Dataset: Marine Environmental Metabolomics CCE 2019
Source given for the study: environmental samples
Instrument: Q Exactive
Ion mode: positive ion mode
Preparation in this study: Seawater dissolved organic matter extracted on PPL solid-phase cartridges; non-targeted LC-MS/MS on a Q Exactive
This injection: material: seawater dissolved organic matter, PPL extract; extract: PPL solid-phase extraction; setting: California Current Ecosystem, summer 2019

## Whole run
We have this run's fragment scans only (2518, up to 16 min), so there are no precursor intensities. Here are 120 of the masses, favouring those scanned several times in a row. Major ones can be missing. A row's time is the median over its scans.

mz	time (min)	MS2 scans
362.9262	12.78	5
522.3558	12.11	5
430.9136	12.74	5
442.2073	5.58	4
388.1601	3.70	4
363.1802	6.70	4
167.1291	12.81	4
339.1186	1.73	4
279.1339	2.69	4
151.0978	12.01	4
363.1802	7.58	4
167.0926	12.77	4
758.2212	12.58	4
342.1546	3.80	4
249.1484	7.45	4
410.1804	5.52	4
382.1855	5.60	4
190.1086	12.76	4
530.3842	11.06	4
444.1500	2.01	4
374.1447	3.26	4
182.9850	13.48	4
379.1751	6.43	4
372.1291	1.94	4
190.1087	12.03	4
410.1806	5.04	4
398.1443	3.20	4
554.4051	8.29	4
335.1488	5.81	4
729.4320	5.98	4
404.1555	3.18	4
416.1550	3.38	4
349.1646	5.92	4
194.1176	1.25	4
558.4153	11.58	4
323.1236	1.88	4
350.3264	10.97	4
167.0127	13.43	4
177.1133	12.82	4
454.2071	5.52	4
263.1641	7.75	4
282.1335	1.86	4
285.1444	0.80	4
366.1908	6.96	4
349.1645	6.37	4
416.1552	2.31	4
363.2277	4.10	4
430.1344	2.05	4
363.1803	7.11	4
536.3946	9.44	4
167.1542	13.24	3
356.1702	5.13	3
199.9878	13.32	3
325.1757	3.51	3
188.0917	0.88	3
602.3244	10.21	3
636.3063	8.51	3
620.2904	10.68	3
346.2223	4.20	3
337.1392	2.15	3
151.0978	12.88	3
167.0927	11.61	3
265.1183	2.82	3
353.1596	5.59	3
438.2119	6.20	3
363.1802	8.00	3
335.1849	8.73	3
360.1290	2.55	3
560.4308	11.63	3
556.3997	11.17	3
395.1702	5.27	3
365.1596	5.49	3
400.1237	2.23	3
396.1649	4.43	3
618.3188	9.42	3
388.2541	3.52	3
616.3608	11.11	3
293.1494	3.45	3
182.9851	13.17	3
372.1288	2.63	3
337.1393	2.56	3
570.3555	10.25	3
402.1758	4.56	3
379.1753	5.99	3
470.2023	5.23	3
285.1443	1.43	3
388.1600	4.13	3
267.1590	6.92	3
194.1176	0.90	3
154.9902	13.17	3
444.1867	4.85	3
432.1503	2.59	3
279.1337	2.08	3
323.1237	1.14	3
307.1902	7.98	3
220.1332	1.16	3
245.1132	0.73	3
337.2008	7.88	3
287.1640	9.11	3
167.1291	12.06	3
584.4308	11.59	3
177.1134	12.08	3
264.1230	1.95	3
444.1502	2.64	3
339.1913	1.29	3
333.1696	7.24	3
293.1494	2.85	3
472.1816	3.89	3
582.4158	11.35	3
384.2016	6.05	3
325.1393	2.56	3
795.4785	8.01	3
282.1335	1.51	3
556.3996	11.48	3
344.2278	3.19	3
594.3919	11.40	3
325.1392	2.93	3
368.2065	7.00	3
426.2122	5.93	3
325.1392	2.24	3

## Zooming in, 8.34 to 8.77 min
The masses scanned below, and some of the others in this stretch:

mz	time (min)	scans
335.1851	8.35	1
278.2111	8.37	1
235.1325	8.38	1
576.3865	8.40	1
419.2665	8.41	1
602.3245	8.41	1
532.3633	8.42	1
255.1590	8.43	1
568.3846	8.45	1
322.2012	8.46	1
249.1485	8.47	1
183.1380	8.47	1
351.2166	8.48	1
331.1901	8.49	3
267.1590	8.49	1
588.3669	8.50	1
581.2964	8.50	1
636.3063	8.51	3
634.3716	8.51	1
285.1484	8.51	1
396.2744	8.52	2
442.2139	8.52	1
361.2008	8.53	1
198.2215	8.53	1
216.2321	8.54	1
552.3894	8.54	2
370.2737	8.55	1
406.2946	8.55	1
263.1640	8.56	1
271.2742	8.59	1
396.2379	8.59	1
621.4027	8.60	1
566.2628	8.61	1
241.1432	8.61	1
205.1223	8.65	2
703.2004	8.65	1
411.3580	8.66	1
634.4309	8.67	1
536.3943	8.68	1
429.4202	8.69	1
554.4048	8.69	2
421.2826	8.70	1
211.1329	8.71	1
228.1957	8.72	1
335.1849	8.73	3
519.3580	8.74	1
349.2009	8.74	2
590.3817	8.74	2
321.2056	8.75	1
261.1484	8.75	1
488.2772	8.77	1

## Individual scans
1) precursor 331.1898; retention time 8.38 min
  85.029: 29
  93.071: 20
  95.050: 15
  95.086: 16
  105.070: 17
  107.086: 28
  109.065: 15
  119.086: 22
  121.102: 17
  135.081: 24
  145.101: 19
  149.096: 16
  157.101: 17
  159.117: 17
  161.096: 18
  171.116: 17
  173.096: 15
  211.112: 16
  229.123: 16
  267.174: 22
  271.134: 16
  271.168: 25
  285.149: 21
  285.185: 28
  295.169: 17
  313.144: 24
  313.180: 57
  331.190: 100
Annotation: Composition C20H27O4+; not identified further.
Fragment ions: 331.190: precursor; 313.180: C20H25O3+ (H2O lost); 295.169: C20H23O2+ (2 H2O lost); 285.185: C19H25O2+ (CH2O2 lost); 285.149: C18H21O3+ (C2H6O lost); 271.134: C17H19O3+ (C3H8O lost); 267.174: C19H23O+ (CH2O2 + H2O lost); 229.123: C15H17O2+; 211.112: C15H15O+; 173.096: C12H13O+; 171.116: C13H15+; 161.096: C11H13O+; 157.101: C12H13+; 149.096: C10H13O+; 135.081: C9H11O+; 121.102: C9H13+; 119.086: C9H11+; 109.065: C7H9O+; 107.086: C8H11+; 105.070: C8H9+; 95.086: C7H11+; 95.050: C6H7O+; 93.071: C7H9+; 85.029: C4H5O2+

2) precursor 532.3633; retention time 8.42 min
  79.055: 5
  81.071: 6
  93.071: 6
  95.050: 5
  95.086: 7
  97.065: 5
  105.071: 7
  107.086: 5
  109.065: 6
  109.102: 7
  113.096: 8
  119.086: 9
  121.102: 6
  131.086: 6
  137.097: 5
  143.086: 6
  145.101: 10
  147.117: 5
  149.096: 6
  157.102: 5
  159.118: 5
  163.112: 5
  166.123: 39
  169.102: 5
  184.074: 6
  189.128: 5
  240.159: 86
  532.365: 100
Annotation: Tentative composition C31H50NO6+.
Fragment ions: 532.365: precursor; 240.159: C13H22NO3+; 189.128: C13H17O+; 169.102: C13H13+; 166.123: C10H16NO+; 163.112: C11H15O+; 157.102: C12H13+; 149.096: C10H13O+; 147.117: C11H15+; 143.086: C11H11+; 137.097: C9H13O+; 131.086: C10H11+; 121.102: C9H13+; 119.086: C9H11+; 113.096: C7H13O+; 109.102: C8H13+; 109.065: C7H9O+; 107.086: C8H11+; 105.071: C8H9+; 97.065: C6H9O+; 95.086: C7H11+; 95.050: C6H7O+; 93.071: C7H9+; 81.071: C6H9+; 79.055: C6H7+

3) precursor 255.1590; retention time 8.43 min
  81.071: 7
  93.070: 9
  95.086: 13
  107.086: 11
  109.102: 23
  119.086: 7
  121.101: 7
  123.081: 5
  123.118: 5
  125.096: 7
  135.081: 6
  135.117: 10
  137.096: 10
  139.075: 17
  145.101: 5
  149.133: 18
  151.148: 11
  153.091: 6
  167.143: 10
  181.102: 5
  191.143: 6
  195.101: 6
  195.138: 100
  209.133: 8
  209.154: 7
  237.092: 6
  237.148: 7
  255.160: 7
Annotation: Composition C14H23O4+; not identified further.
Fragment ions: 255.160: precursor; 237.148: C14H21O3+ (H2O lost); 209.154: C13H21O2+ (CH2O2 lost); 195.138: C12H19O2+ (C2H4O2 lost); 195.101: C11H15O3+ (C3H8O lost); 191.143: C13H19O+ (CH2O2 + H2O lost); 167.143: C11H19O+ (C3H4O3 lost); 153.091: C9H13O2+; 151.148: C11H19+; 149.133: C11H17+; 139.075: C8H11O2+; 137.096: C9H13O+; 135.117: C10H15+; 135.081: C9H11O+; 125.096: C8H13O+; 123.118: C9H15+; 123.081: C8H11O+; 121.101: C9H13+; 119.086: C9H11+; 109.102: C8H13+; 107.086: C8H11+; 95.086: C7H11+; 93.070: C7H9+; 81.071: C6H9+

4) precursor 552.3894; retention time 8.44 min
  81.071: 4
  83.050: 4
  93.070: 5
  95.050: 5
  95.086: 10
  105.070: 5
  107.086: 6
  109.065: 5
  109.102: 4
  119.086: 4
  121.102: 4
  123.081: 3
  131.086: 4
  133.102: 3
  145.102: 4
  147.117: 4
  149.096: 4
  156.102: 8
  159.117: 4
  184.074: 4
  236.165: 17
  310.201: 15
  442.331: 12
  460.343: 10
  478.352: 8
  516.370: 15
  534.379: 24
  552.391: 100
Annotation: Composition C31H54NO7+; not identified further.
Fragment ions: 552.391: precursor; 534.379: C31H52NO6+ (H2O lost); 516.370: C31H50NO5+ (2 H2O lost); 460.343: C28H46NO4+ (C3H8O3 lost); 310.201: C17H28NO4+; 236.165: C14H22NO2+; 156.102: C8H14NO2+; 149.096: C10H13O+; 147.117: C11H15+; 131.086: C10H11+; 123.081: C8H11O+; 121.102: C9H13+; 119.086: C9H11+; 109.102: C8H13+; 109.065: C7H9O+; 107.086: C8H11+; 105.070: C8H9+; 95.086: C7H11+; 95.050: C6H7O+; 93.070: C7H9+; 83.050: C5H7O+; 81.071: C6H9+

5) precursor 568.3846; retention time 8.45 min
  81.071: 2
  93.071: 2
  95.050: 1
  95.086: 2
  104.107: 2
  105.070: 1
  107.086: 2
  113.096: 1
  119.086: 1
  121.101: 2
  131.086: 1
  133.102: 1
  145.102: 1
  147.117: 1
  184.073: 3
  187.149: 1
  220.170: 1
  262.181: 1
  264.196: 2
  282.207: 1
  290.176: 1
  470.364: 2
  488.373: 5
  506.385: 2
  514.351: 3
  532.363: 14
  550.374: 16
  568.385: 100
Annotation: Tentative composition C31H54NO8+.
Fragment ions: 568.385: precursor; 550.374: C31H52NO7+ (H2O lost); 532.363: C31H50NO6+ (2 H2O lost); 514.351: C28H50O8+•; 506.385: C30H52NO5+ (CH2O3 lost); 488.373: C30H50NO4+ (CH4O4 lost); 470.364: C30H48NO3+; 290.176: C17H24NO3+; 282.207: C16H28NO3+; 262.181: C16H24NO2+; 220.170: C14H22NO+; 187.149: C14H19+; 147.117: C11H15+; 131.086: C10H11+; 121.101: C9H13+; 119.086: C9H11+; 113.096: C7H13O+; 107.086: C8H11+; 105.070: C8H9+; 104.107: C5H14NO+; 95.086: C7H11+; 95.050: C6H7O+; 93.071: C7H9+; 81.071: C6H9+

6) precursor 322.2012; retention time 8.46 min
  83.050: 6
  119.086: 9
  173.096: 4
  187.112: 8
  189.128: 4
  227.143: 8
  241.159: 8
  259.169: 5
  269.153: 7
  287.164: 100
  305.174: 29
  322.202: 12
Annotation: Level 3: related to the [M+NH4]+ ion of Psilostachyin B, C=C1C(=O)OC2C1CCC(C)=C1CCC(=O)OC12C, with +C3H6 (+42.0470 Da). So [M+NH4]+ of C18H24O4. The link is tentative.
Fragment ions: 322.202: precursor; 287.164: C18H23O3+ (H2O + NH3 lost); 259.169: C17H23O2+ (CH5NO2 lost); 241.159: C17H21O+; 227.143: C16H19O+; 189.128: C13H17O+; 187.112: C13H15O+; 119.086: C9H11+

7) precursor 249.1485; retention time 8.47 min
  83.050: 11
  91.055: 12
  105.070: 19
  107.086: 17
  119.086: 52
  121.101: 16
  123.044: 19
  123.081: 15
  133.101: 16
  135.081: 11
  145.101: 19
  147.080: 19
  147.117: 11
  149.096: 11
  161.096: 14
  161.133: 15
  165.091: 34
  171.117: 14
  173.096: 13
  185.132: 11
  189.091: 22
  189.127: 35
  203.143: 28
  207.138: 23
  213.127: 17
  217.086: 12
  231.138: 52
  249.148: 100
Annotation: Composition C15H21O3+; not identified further. Class: Prenol lipids.
Fragment ions: 249.148: precursor; 231.138: C15H19O2+ (H2O lost); 213.127: C15H17O+ (2 H2O lost); 207.138: C13H19O2+ (C2H2O lost); 203.143: C14H19O+ (CH2O2 lost); 189.127: C13H17O+ (C2H4O2 lost); 189.091: C12H13O2+ (C3H8O lost); 185.132: C14H17+ (CH2O2 + H2O lost); 173.096: C12H13O+ (C3H8O2 lost); 171.117: C13H15+ (C2H6O3 lost); 165.091: C10H13O2+ (C5H8O lost); 161.133: C12H17+ (C3H4O3 lost); 161.096: C11H13O+ (C4H8O2 lost); 149.096: C10H13O+; 147.117: C11H15+; 147.080: C10H11O+; 135.081: C9H11O+; 123.081: C8H11O+; 123.044: C7H7O2+; 121.101: C9H13+; 119.086: C9H11+; 107.086: C8H11+; 105.070: C8H9+; 91.055: C7H7+; 83.050: C5H7O+

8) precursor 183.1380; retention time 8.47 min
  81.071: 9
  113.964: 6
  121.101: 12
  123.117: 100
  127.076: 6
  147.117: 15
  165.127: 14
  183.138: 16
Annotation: Composition C11H19O2+; not identified further.
Fragment ions: 183.138: precursor; 165.127: C11H17O+ (H2O lost); 147.117: C11H15+ (2 H2O lost); 127.076: C7H11O2+ (C4H8 lost); 123.117: C9H15+ (C2H4O2 lost); 121.101: C9H13+ (C2H6O2 lost); 81.071: C6H9+

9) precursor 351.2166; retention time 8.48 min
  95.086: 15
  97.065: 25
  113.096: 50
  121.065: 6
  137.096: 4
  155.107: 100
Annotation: Composition C20H31O5+; not identified further.
Fragment ions: 155.107: C9H15O2+; 137.096: C9H13O+; 121.065: C8H9O+; 113.096: C7H13O+; 97.065: C6H9O+; 95.086: C7H11+

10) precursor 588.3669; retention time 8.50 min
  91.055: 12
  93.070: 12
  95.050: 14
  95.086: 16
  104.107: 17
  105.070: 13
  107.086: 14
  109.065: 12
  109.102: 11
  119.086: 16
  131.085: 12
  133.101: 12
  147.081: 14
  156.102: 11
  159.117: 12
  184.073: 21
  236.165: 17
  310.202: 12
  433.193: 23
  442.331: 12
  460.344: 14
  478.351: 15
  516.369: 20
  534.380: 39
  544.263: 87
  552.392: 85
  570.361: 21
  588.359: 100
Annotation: Precursor loses HCl to 552.392. Fragments with one fitting formula: 156.102 C8H14NO2+, 119.086 C9H11+, 109.102 C8H13+, 109.065 C7H9O+, 107.086 C8H11+, 105.070 C8H9+, 104.107 C5H14NO+, 95.086 C7H11+, 95.050 C6H7O+, 93.070 C7H9+, 91.055 C7H7+. No confident formula. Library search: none.

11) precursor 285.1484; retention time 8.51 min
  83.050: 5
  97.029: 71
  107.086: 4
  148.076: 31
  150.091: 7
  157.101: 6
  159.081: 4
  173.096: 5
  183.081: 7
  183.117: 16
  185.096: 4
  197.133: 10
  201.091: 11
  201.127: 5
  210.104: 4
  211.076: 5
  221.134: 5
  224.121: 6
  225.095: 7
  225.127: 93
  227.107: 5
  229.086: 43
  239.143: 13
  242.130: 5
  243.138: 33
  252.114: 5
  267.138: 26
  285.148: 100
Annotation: Composition C18H21O3+; not identified further.
Fragment ions: 285.148: precursor; 267.138: C18H19O2+ (H2O lost); 243.138: C16H19O2+ (C2H2O lost); 239.143: C17H19O+ (CH2O2 lost); 229.086: C14H13O3+ (C4H8 lost); 227.107: C15H15O2+ (C3H6O lost); 225.127: C16H17O+ (C2H4O2 lost); 221.134: C17H17+ (CH2O2 + H2O lost); 211.076: C14H11O2+ (C4H10O lost); 201.127: C14H17O+ (C4H4O2 lost); 201.091: C13H13O2+ (C5H8O lost); 197.133: C15H17+ (C3H4O3 lost); 185.096: C13H13O+; 183.117: C14H15+; 183.081: C13H11O+; 173.096: C12H13O+; 159.081: C11H11O+; 157.101: C12H13+; 107.086: C8H11+; 97.029: C5H5O2+; 83.050: C5H7O+

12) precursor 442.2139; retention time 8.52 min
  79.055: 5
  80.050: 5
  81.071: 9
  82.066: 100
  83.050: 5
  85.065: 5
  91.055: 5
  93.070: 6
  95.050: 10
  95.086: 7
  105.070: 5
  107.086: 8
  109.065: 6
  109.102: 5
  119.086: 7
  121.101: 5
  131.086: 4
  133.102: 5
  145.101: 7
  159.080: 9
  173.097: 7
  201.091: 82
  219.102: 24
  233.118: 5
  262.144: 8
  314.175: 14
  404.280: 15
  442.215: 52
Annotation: Fragments with one fitting formula: 119.086 C9H11+, 109.102 C8H13+, 109.065 C7H9O+, 107.086 C8H11+, 95.086 C7H11+, 95.050 C6H7O+, 93.070 C7H9+, 82.066 C5H8N+, 81.071 C6H9+. Tentative formulas, best first: C25H33NO4P+, score 0.26. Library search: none.

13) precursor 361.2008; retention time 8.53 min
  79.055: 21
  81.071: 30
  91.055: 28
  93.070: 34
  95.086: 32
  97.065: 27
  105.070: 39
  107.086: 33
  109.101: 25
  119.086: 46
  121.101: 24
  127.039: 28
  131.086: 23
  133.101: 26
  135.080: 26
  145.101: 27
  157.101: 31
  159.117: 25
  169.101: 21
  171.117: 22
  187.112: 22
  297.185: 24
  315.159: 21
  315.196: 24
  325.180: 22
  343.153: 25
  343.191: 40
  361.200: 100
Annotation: Composition C21H29O5+; not identified further.
Possible structures (probability): Aldosterone, CC12CCC(=O)C=C1CCC1C2C(O)CC2(C=O)C(C(=O)CO)CCC12 as [M+H]+, p=10%; COC1=CC(C)C2CC3OC(O)CC4C(C)=C(O)C(O)C(C2(C)C1=O)C34C as [M+H-H2O]+, p=3%; none of these, p=87%
Fragment ions: 361.200: precursor; 343.191: C21H27O4+ (H2O lost); 315.196: C20H27O3+ (CH2O2 lost); 297.185: C20H25O2+ (CH2O2 + H2O lost); 187.112: C13H15O+; 171.117: C13H15+; 169.101: C13H13+; 157.101: C12H13+; 135.080: C9H11O+; 131.086: C10H11+; 127.039: C6H7O3+; 121.101: C9H13+; 119.086: C9H11+; 109.101: C8H13+; 107.086: C8H11+; 105.070: C8H9+; 97.065: C6H9O+; 95.086: C7H11+; 93.070: C7H9+; 91.055: C7H7+; 81.071: C6H9+; 79.055: C6H7+

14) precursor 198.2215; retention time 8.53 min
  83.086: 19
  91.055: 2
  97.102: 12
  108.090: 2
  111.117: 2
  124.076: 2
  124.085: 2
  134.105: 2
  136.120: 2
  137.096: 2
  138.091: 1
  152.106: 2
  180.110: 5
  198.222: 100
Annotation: Composition C13H28N+; not identified further.
Fragment ions: 198.222: precursor; 111.117: C8H15+ (C5H13N lost); 97.102: C7H13+; 83.086: C6H11+

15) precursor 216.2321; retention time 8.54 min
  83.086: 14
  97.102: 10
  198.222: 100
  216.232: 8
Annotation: Tentatively the lipid SPB 13:0;O (C13H29NO, [M+H]+).
Fragment ions: 216.232: precursor; 198.222: C13H28N+ (H2O lost); 97.102: C7H13+; 83.086: C6H11+

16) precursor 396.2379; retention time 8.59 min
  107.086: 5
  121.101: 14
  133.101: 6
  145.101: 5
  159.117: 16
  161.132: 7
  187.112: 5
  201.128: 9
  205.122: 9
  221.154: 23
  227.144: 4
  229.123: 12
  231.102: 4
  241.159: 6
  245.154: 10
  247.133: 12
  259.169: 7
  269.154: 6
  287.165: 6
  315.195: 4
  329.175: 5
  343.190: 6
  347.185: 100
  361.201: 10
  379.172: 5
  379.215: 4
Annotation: Ion C21H34NO6+, likely [M+NH4]+ of C21H30O6; structure open.
Fragment ions: 361.201: C21H29O5+ (H2O + NH3 lost); 347.185: C20H27O5+; 343.190: C21H27O4+ (2 H2O + NH3 lost); 329.175: C20H25O4+; 315.195: C20H27O3+; 287.165: C18H23O3+; 269.154: C18H21O2+; 259.169: C17H23O2+; 247.133: C15H19O3+; 245.154: C16H21O2+; 221.154: C14H21O2+; 205.122: C13H17O2+; 201.128: C14H17O+; 187.112: C13H15O+; 161.132: C12H17+; 121.101: C9H13+; 107.086: C8H11+

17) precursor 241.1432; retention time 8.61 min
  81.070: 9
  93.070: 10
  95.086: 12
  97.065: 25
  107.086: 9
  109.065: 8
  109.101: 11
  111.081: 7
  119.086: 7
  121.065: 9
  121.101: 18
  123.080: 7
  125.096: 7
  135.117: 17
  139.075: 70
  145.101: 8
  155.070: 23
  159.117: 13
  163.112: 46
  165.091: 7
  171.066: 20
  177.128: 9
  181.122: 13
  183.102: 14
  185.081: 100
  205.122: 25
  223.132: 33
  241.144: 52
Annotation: Ion C13H21O4+, likely [M+H]+ of C13H20O4; structure open.
Fragment ions: 241.144: precursor; 205.122: C13H17O2+ (2 H2O lost); 185.081: C9H13O4+ (C4H8 lost); 183.102: C10H15O3+ (C3H6O lost); 181.122: C11H17O2+ (C2H4O2 lost); 177.128: C12H17O+ (CH2O2 + H2O lost); 171.066: C8H11O4+ (C5H10 lost); 165.091: C10H13O2+ (C3H8O2 lost); 163.112: C11H15O+ (C2H6O3 lost); 155.070: C8H11O3+ (C5H10O lost); 139.075: C8H11O2+; 135.117: C10H15+; 125.096: C8H13O+; 123.080: C8H11O+; 121.101: C9H13+; 121.065: C8H9O+; 119.086: C9H11+; 111.081: C7H11O+; 109.101: C8H13+; 109.065: C7H9O+; 107.086: C8H11+; 97.065: C6H9O+; 95.086: C7H11+; 93.070: C7H9+; 81.070: C6H9+

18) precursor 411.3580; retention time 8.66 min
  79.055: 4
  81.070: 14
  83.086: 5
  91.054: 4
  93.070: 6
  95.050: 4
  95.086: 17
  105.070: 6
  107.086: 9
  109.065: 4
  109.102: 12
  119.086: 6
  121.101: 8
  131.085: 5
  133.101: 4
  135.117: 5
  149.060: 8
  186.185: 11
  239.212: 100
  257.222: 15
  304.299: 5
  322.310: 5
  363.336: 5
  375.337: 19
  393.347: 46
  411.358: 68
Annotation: Composition C24H47N2O3+; not identified further.
Fragment ions: 411.358: precursor; 375.337: C24H43N2O+ (2 H2O lost); 239.212: C14H27N2O+; 186.185: C11H24NO+; 149.060: C9H9O2+; 135.117: C10H15+; 131.085: C10H11+; 121.101: C9H13+; 119.086: C9H11+; 109.102: C8H13+; 109.065: C7H9O+; 107.086: C8H11+; 105.070: C8H9+; 95.086: C7H11+; 95.050: C6H7O+; 93.070: C7H9+; 91.054: C7H7+; 83.086: C6H11+; 81.070: C6H9+; 79.055: C6H7+

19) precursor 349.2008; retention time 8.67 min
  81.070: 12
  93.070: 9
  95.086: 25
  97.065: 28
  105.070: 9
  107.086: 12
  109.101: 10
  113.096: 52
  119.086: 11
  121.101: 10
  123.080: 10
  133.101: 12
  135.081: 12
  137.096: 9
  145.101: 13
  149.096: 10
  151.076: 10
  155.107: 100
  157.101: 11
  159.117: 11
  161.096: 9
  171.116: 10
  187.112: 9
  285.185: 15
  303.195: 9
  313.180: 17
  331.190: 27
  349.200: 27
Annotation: Composition C20H29O5+; not identified further.
Fragment ions: 349.200: precursor; 331.190: C20H27O4+ (H2O lost); 313.180: C20H25O3+ (2 H2O lost); 303.195: C19H27O3+ (CH2O2 lost); 285.185: C19H25O2+ (CH2O2 + H2O lost); 187.112: C13H15O+; 161.096: C11H13O+; 157.101: C12H13+; 155.107: C9H15O2+; 151.076: C9H11O2+; 149.096: C10H13O+; 137.096: C9H13O+; 135.081: C9H11O+; 123.080: C8H11O+; 121.101: C9H13+; 119.086: C9H11+; 113.096: C7H13O+; 109.101: C8H13+; 107.086: C8H11+; 105.070: C8H9+; 97.065: C6H9O+; 95.086: C7H11+; 93.070: C7H9+; 81.070: C6H9+

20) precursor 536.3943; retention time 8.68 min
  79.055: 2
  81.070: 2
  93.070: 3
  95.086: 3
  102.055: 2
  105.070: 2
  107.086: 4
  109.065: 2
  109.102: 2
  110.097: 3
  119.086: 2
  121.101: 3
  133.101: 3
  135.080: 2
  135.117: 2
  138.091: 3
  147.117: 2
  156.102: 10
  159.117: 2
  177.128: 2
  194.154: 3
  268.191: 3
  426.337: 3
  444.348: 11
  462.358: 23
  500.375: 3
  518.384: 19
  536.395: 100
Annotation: Composition C31H54NO6+; not identified further.
Fragment ions: 536.395: precursor; 518.384: C31H52NO5+ (H2O lost); 500.375: C31H50NO4+ (2 H2O lost); 462.358: C28H48NO4+ (C3H6O2 lost); 444.348: C28H46NO3+ (C3H8O3 lost); 426.337: C28H44NO2+; 268.191: C15H26NO3+; 194.154: C12H20NO+; 177.128: C12H17O+; 156.102: C8H14NO2+; 147.117: C11H15+; 138.091: C8H12NO+; 135.117: C10H15+; 135.080: C9H11O+; 121.101: C9H13+; 119.086: C9H11+; 110.097: C7H12N+; 109.102: C8H13+; 109.065: C7H9O+; 107.086: C8H11+; 105.070: C8H9+; 102.055: C4H8NO2+; 95.086: C7H11+; 93.070: C7H9+; 81.070: C6H9+; 79.055: C6H7+

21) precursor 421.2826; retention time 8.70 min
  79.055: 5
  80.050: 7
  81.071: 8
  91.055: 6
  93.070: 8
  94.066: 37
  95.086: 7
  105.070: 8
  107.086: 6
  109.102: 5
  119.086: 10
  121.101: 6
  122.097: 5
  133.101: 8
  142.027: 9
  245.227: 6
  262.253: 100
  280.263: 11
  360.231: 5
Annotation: Ion C20H42N2O5P+, likely [M+H]+ of C20H41N2O5P; structure open.
Possible structures for C20H41N2O5P [M+H]+ (probability): CCCCCCCCCC=CCCC=CC(O)C(N)COP(=O)(O)OCCN (in silico), p=16%; none of these, p=84%
Fragment ions: 360.231: C18H35NO4P+ (C2H7NO lost); 280.263: C18H34NO+; 262.253: C18H32N+; 245.227: C18H29+; 142.027: C2H9NO4P+; 122.097: C8H12N+; 121.101: C9H13+; 119.086: C9H11+; 109.102: C8H13+; 107.086: C8H11+; 105.070: C8H9+; 95.086: C7H11+; 94.066: C6H8N+; 93.070: C7H9+; 91.055: C7H7+; 81.071: C6H9+; 80.050: C5H6N+; 79.055: C6H7+

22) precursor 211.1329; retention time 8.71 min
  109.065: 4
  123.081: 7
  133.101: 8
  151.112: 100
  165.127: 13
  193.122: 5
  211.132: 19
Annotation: Ion C12H19O3+, likely [M+H]+ of C12H18O3; structure open.
Possible structures for C12H18O3 [M+H]+ (probability): Jasmonic acid, CCC=CCC1C(=O)CCC1CC(=O)O, p=21%; CCCc1oc(CCC(=O)O)c(C)c1C (in silico), p=9%; none of these, p=70%
Fragment ions: 211.132: precursor; 193.122: C12H17O2+ (H2O lost); 165.127: C11H17O+ (CH2O2 lost); 151.112: C10H15O+ (C2H4O2 lost); 123.081: C8H11O+ (C4H8O2 lost); 109.065: C7H9O+

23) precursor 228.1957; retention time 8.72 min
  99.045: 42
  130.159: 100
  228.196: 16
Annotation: Ion C13H26NO2+, likely [M+H]+ of C13H25NO2; structure open.
Possible structures for C13H25NO2 [M+H]+ (probability): N-octyl-4-oxopentanamide, CCCCCCCCNC(=O)CCC(C)=O, p=35%; none of these, p=65%
Fragment ions: 228.196: precursor; 130.159: C8H20N+ (C5H6O2 lost); 99.045: C5H7O2+

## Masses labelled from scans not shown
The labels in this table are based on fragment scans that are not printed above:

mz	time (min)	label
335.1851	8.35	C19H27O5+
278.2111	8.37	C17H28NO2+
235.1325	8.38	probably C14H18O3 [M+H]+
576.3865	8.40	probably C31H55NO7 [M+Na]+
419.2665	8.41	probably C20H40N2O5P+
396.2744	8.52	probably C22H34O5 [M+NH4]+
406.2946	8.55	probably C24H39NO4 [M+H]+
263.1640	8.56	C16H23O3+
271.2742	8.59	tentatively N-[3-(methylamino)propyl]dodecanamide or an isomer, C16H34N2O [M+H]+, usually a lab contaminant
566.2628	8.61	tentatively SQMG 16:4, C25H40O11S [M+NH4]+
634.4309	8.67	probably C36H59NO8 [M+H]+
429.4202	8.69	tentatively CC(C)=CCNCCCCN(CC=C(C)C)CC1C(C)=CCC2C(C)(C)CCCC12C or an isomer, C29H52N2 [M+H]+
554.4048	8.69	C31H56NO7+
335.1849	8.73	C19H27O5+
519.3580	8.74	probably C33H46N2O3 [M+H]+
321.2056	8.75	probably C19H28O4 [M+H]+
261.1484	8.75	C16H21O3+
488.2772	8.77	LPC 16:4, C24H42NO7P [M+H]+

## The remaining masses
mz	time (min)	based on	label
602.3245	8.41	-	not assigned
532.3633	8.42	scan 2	tentatively C31H50NO6+
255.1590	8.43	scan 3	C14H23O4+
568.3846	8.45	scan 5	tentatively C31H54NO8+
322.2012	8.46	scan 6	probably C18H24O4 [M+NH4]+
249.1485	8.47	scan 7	C15H21O3+
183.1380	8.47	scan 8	C11H19O2+
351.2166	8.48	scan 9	C20H31O5+
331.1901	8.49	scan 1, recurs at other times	C20H27O4+ (perhaps background, or a peak's tail)
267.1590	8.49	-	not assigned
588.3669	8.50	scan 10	not assigned
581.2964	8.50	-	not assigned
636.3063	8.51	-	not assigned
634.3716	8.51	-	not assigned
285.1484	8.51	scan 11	C18H21O3+
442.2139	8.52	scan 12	not assigned
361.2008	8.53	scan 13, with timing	probably [M+H-H2O]+ of the molecule that gives 396.2379 (C21H30O6)
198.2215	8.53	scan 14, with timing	probably [M+H-H2O]+ of the molecule that gives 216.2321 (tentatively SPB 13:0;O)
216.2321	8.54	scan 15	tentatively SPB 13:0;O, C13H29NO [M+H]+
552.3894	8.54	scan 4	C31H54NO7+
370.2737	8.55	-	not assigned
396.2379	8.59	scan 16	probably C21H30O6 [M+NH4]+
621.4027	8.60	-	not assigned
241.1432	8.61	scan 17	probably C13H20O4 [M+H]+
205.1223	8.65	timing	probably [M+H-2H2O]+ of the molecule that gives 241.1432 (C13H20O4)
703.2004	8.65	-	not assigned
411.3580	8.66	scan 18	C24H47N2O3+
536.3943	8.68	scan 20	C31H54NO6+
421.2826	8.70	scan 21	probably C20H41N2O5P [M+H]+
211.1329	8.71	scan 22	probably C12H18O3 [M+H]+
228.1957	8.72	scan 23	probably C13H25NO2 [M+H]+
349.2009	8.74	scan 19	C20H29O5+
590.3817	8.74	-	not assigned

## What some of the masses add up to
- At 8.54 min, 2 masses probably come from one molecule, tentatively SPB 13:0;O (C13H29NO): 216.2321 [M+H]+ and 198.2215 [M+H-H2O]+.
- At 8.59 min, 2 masses probably come from one molecule, C21H30O6: 396.2379 [M+NH4]+ and 361.2008 [M+H-H2O]+.
- At 8.61 min, 2 masses probably come from one molecule, C13H20O4: 241.1432 [M+H]+ and 205.1223 [M+H-2H2O]+.